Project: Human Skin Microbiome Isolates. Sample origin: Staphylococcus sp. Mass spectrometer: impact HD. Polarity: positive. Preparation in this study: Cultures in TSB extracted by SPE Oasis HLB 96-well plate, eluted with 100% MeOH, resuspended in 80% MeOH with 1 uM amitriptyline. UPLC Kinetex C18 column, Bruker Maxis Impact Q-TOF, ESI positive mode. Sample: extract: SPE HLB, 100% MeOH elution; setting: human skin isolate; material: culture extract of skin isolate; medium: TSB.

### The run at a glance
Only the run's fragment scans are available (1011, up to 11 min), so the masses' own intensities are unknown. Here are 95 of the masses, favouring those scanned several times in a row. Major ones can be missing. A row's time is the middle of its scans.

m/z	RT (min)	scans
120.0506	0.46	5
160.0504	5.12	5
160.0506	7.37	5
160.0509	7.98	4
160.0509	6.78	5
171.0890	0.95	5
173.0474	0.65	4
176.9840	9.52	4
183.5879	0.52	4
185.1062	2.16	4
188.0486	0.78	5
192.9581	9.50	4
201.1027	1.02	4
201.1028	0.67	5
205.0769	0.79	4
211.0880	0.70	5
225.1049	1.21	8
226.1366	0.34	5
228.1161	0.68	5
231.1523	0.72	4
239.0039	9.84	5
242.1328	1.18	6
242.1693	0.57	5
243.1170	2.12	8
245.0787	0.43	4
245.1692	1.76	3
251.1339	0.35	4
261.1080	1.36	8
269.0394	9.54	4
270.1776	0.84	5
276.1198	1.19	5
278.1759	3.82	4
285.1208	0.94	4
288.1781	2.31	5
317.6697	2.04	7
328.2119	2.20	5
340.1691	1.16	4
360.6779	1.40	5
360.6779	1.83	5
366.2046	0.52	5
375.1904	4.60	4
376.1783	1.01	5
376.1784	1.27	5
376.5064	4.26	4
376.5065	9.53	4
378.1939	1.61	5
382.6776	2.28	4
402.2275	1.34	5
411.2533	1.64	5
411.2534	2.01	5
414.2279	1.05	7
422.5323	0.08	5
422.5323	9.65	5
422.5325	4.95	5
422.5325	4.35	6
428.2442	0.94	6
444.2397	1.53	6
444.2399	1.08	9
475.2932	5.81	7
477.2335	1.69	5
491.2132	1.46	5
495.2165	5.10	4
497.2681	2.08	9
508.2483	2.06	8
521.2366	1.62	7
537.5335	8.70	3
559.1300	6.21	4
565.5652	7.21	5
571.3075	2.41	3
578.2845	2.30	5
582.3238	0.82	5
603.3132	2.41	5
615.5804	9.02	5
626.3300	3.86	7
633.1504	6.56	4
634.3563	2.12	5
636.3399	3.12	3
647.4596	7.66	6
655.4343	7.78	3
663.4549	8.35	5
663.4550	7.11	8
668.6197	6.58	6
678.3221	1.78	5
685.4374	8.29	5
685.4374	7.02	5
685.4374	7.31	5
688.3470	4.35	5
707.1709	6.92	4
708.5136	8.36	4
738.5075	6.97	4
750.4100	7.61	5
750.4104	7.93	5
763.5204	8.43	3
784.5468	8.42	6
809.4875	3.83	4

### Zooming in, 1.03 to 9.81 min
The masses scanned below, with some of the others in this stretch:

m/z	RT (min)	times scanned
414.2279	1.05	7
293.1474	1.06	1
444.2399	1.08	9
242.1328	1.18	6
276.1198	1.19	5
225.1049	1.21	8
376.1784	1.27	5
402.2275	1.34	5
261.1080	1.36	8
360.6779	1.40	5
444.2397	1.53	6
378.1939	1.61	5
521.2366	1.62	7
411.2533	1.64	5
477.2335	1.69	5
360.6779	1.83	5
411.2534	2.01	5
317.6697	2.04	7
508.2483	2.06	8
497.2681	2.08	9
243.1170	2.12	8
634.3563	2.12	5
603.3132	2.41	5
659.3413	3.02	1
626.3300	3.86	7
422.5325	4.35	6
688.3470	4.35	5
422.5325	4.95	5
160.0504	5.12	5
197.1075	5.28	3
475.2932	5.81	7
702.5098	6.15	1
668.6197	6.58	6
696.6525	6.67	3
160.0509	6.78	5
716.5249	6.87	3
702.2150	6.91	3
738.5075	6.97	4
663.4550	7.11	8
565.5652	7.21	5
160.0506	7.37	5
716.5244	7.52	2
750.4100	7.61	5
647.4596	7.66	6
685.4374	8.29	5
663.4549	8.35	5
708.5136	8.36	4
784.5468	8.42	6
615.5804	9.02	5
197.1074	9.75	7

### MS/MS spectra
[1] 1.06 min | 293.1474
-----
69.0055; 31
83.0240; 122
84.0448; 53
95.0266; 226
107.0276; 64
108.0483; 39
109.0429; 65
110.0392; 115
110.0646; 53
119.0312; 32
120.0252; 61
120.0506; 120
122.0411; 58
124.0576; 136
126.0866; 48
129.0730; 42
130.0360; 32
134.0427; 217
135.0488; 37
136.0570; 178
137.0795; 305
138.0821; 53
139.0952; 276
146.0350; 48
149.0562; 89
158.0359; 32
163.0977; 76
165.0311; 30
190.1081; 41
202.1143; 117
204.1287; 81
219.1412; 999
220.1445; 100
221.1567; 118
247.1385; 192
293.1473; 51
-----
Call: Low-mass fragments fit 163.0977 C8H11N4+, 84.0448 C4H6NO+, 83.0240 C3H3N2O+.

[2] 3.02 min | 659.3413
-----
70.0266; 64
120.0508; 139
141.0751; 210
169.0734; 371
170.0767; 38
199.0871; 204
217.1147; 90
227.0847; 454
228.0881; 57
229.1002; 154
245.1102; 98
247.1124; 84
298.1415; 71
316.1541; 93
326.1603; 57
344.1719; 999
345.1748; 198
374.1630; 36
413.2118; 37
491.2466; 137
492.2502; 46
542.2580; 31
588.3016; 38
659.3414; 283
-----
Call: Tentative composition C32H47N6O9+. The call may need more than this one scan. (p = 0.74).
Possible structures for C32H46N6O9 [M+H]+ (probability): CC(N)C(=O)N1CCCC1C(=O)NC(Cc1ccccc1)C(=O)N1CCCC1C(=O)NC(CCC(=O)O)C(=O)NC(C(=O)O)C(C)C (in silico) (15%); other (85%)
Peak assignments: 169.0734 C8H11NO3+•; 199.0871 C12H11N2O+; 227.0847 C18H11+; 229.1002 C18H13+; 247.1124 C18H15O+; 316.1541 C18H22NO4+; 344.1719 C17H22N5O3+; 491.2466 C19H35N6O9+; 659.3414 C32H47N6O9+ (precursor)

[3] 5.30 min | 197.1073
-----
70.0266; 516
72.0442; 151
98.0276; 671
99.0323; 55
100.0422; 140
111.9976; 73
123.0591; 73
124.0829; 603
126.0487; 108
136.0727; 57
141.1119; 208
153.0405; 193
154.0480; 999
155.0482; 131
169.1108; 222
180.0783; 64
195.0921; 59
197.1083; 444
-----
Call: Precursor loses CO to 169.1108.

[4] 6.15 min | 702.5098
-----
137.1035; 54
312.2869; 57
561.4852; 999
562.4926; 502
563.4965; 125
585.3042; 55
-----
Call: Level 3: PE 33:2 | C38H72NO8P | [M+H]+.

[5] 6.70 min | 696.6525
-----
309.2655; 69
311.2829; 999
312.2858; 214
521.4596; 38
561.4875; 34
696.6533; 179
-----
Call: Tentative formulas, best first: C43H86NO5+ 0.59. If right, neutral C43H82O5, [M+NH4]+.

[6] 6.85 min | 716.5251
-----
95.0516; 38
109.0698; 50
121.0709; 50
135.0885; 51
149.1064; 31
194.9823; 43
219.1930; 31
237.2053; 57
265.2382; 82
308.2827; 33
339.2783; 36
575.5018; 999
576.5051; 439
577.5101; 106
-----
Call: [M+H]+ of PE 34:2, C39H74NO8P (rule-based lipid annotation).
Peak assignments: 575.5018 C37H67O4+

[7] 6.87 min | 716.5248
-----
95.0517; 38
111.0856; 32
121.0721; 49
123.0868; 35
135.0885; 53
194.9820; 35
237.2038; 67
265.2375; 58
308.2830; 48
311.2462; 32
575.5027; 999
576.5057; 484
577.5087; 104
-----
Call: Level 3: PE 34:2 | C39H74NO8P | [M+H]+.
Peak assignments: 575.5027 C37H67O4+

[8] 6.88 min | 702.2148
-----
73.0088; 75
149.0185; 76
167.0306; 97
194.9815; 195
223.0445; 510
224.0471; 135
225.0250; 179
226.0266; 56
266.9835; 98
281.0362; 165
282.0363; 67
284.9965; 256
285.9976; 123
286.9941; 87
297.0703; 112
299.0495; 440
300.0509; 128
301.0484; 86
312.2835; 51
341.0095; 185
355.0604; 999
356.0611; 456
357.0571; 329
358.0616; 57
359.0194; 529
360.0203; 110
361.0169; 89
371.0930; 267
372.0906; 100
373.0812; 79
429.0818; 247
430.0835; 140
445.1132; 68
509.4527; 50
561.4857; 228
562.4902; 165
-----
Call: C30H35F3N3O13+ fits the precursor's mass; [M+H]+ of C30H34F3N3O13. Structure not assigned.
Peak assignments: 73.0088 C3H2FO+; 149.0185 C3H5N2O5+; 223.0445 C7H11O8+; 284.9965 C7H4F3N2O7+; 430.0835 C20H14F2N3O6+

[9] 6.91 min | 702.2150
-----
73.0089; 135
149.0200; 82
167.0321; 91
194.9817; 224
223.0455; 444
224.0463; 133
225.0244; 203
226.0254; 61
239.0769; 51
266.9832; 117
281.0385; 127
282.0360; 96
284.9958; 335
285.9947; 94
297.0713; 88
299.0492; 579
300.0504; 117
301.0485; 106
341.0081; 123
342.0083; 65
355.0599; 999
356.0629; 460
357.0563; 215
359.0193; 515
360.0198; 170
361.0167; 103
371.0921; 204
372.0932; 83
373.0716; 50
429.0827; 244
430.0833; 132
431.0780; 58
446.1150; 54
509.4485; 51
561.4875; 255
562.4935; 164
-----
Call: Level 4: C30H34F3N3O13 | [M+H]+.
Peak assignments: 73.0089 C3H2FO+; 167.0321 C6H6F3O2+; 223.0455 C7H11O8+; 225.0244 C6H9O9+; 239.0769 C8H15O8+; 446.1150 C21H18F2N3O6+

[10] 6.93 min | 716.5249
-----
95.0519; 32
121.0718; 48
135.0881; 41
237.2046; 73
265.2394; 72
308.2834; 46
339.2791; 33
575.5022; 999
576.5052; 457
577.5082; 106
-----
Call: Fragments are those of a phosphatidylethanolamine. Mass fits PE 34:2, C39H74NO8P, as [M+H]+.
Peak assignments: 575.5022 C37H67O4+

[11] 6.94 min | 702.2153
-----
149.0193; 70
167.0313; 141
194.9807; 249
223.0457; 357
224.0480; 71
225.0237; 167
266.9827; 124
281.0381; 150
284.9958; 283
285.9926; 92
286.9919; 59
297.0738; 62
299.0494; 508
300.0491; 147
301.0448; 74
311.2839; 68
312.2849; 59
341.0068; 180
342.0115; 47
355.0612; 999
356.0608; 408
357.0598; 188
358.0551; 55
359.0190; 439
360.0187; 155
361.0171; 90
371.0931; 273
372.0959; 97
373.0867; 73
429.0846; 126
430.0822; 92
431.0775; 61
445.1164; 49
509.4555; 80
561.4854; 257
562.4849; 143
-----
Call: Formula C30H34F3N3O13 ([M+H]+), rings plus double bonds: 14. No structure assigned.
Peak assignments: 167.0313 C6H6F3O2+; 194.9807 C4H2FNO7+•; 223.0457 C7H11O8+; 225.0237 C6H9O9+; 300.0491 C4H12F2N3O10+

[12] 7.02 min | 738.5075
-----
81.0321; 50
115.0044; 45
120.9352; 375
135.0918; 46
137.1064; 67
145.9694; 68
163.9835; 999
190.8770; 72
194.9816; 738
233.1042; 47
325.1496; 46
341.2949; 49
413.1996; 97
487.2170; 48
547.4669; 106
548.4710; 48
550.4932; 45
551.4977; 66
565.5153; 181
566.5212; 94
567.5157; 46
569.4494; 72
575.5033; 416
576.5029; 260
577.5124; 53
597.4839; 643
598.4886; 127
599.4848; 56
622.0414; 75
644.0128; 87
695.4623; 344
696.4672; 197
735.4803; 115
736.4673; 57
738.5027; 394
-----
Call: Composition C39H74NNaO8P+; not identified further. This ion alone may not settle the call. (p = 0.92).
Peak assignments: 81.0321 C3H6NaO+; 194.9816 C6H5NaO4P+; 565.5153 C34H70NaO4+; 575.5033 C37H67O4+; 597.4839 C37H66NaO4+; 695.4623 C37H69NaO8P+ (C2H5N lost); 738.5027 C39H74NNaO8P+ (precursor)

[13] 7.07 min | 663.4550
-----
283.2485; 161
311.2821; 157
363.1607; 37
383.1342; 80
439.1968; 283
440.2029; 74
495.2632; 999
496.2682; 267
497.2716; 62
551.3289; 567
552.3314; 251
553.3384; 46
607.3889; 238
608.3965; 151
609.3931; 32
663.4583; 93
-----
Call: [M+H]+ of Tris(2,4-di-tert-butylphenyl)phosphate (C42H63O4P); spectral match. CC(C)(C)c1ccc(OP(=O)(Oc2ccc(C(C)(C)C)cc2C(C)(C)C)Oc2ccc(C(C)(C)C)cc2C(C)(C)C)c(C(C)(C)C)c1.
Peak assignments: 551.3289 C34H48O4P+; 663.4583 C42H64O4P+ (precursor)

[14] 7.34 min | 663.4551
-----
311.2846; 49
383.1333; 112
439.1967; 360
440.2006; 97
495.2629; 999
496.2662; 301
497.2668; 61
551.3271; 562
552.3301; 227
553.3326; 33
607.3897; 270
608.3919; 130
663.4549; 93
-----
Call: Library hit: Tris(2,4-di-tert-butylphenyl)phosphate; C42H63O4P; [M+H]+; CC(C)(C)c1ccc(OP(=O)(Oc2ccc(C(C)(C)C)cc2C(C)(C)C)Oc2ccc(C(C)(C)C)cc2C(C)(C)C)c(C(C)(C)C)c1.
Peak assignments: 551.3271 C34H48O4P+; 607.3897 C38H56O4P+ (C4H8 lost); 663.4549 C42H64O4P+ (precursor)

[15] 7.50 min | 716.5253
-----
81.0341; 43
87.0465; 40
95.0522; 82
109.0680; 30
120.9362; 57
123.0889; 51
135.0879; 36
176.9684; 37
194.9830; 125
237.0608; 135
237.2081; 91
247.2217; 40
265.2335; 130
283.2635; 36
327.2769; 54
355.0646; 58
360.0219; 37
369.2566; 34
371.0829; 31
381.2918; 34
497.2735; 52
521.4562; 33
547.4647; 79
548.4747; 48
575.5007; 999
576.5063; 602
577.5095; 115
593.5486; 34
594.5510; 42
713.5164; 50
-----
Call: Lipid: PE 34:2 (C39H74NO8P, [M+H]+).
Peak assignments: 81.0341 C5H5O+

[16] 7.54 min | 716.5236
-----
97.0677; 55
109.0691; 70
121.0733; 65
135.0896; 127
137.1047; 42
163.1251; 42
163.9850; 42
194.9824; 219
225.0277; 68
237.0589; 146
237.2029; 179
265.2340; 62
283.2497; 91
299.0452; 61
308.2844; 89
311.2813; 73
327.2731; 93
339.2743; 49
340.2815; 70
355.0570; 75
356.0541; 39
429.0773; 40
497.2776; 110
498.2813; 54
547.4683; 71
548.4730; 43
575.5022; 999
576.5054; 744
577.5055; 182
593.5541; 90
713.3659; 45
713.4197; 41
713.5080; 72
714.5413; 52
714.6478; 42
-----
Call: Lipid: PE 34:2 (C39H74NO8P, [M+H]+).
Peak assignments: 575.5022 C37H67O4+

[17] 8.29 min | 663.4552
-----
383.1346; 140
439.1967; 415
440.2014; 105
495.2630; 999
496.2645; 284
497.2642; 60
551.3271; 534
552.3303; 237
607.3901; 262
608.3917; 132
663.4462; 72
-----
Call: [M+H]+, C42H63O4P, CC(C)(C)c1cc(C(C)(C)C)ccc1OP(=O)(Oc1ccc(C(C)(C)C)cc1C(C)(C)C)Oc1ccc(C(C)(C)C)cc1C(C)(C)C, Tris(2,4-di-tert-butylphenyl)phosphate [level 2].
Peak assignments: 551.3271 C34H48O4P+; 607.3901 C38H56O4P+ (C4H8 lost); 663.4462 C42H64O4P+ (precursor)

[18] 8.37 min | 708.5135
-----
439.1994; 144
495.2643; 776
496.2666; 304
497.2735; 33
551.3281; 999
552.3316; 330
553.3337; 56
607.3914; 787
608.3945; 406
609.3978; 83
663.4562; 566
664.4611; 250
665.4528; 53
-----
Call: Tentative formulas, best first: C44H71NO4P+ 0.08.

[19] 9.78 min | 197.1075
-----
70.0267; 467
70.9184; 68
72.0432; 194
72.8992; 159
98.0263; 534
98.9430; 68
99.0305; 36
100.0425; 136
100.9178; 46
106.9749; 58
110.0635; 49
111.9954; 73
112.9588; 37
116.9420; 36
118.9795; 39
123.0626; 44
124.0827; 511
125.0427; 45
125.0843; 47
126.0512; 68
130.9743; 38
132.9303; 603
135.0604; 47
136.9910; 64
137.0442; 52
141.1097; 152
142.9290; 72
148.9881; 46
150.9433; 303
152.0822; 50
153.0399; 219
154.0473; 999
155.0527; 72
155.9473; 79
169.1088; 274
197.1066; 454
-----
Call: No annotation.

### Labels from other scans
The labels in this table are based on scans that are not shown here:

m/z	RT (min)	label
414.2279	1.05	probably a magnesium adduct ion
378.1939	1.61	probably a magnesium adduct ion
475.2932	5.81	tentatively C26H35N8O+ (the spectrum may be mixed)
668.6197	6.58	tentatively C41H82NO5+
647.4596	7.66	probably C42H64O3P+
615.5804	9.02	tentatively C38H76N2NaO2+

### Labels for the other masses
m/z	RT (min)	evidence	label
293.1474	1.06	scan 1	unassigned
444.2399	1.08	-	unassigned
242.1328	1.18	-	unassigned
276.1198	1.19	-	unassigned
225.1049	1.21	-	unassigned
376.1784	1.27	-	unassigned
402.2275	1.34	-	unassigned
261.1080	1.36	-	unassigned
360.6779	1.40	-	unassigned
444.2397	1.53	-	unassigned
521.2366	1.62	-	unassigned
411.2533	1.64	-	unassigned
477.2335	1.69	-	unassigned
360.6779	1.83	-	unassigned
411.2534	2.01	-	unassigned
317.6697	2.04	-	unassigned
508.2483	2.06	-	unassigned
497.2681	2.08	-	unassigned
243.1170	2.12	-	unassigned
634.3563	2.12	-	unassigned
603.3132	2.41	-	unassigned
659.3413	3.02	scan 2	tentatively C32H47N6O9+
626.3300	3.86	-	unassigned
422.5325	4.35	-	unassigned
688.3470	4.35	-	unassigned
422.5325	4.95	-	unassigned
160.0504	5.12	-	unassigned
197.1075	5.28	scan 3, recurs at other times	unassigned (perhaps background, or a peak's tail)
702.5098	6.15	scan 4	PE 33:2, C38H72NO8P [M+H]+
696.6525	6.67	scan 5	unassigned
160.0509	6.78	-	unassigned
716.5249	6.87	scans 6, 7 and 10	PE 34:2, C39H74NO8P [M+H]+
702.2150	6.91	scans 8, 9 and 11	probably C30H34F3N3O13 [M+H]+
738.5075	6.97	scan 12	probably C39H74NNaO8P+
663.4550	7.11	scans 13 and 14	putatively Tris(2,4-di-tert-butylphenyl)phosphate, C42H63O4P [M+H]+, usually a lab contaminant
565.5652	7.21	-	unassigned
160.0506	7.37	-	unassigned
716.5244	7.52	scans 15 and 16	PE 34:2, C39H74NO8P [M+H]+
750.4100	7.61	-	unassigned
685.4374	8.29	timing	probably [M+Na]+ of the molecule that gives 663.4549 (putatively Tris(2,4-di-tert-butylphenyl)phosphate), usually a lab contaminant
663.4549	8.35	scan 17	putatively Tris(2,4-di-tert-butylphenyl)phosphate, C42H63O4P [M+H]+, usually a lab contaminant
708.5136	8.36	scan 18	unassigned
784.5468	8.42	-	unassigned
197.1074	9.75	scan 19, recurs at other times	unassigned (perhaps background, or a peak's tail)

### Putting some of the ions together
- At 8.35 min, 2 masses probably come from one molecule, putatively Tris(2,4-di-tert-butylphenyl)phosphate (C42H63O4P), usually a lab contaminant: 663.4549 [M+H]+ and 685.4374 [M+Na]+.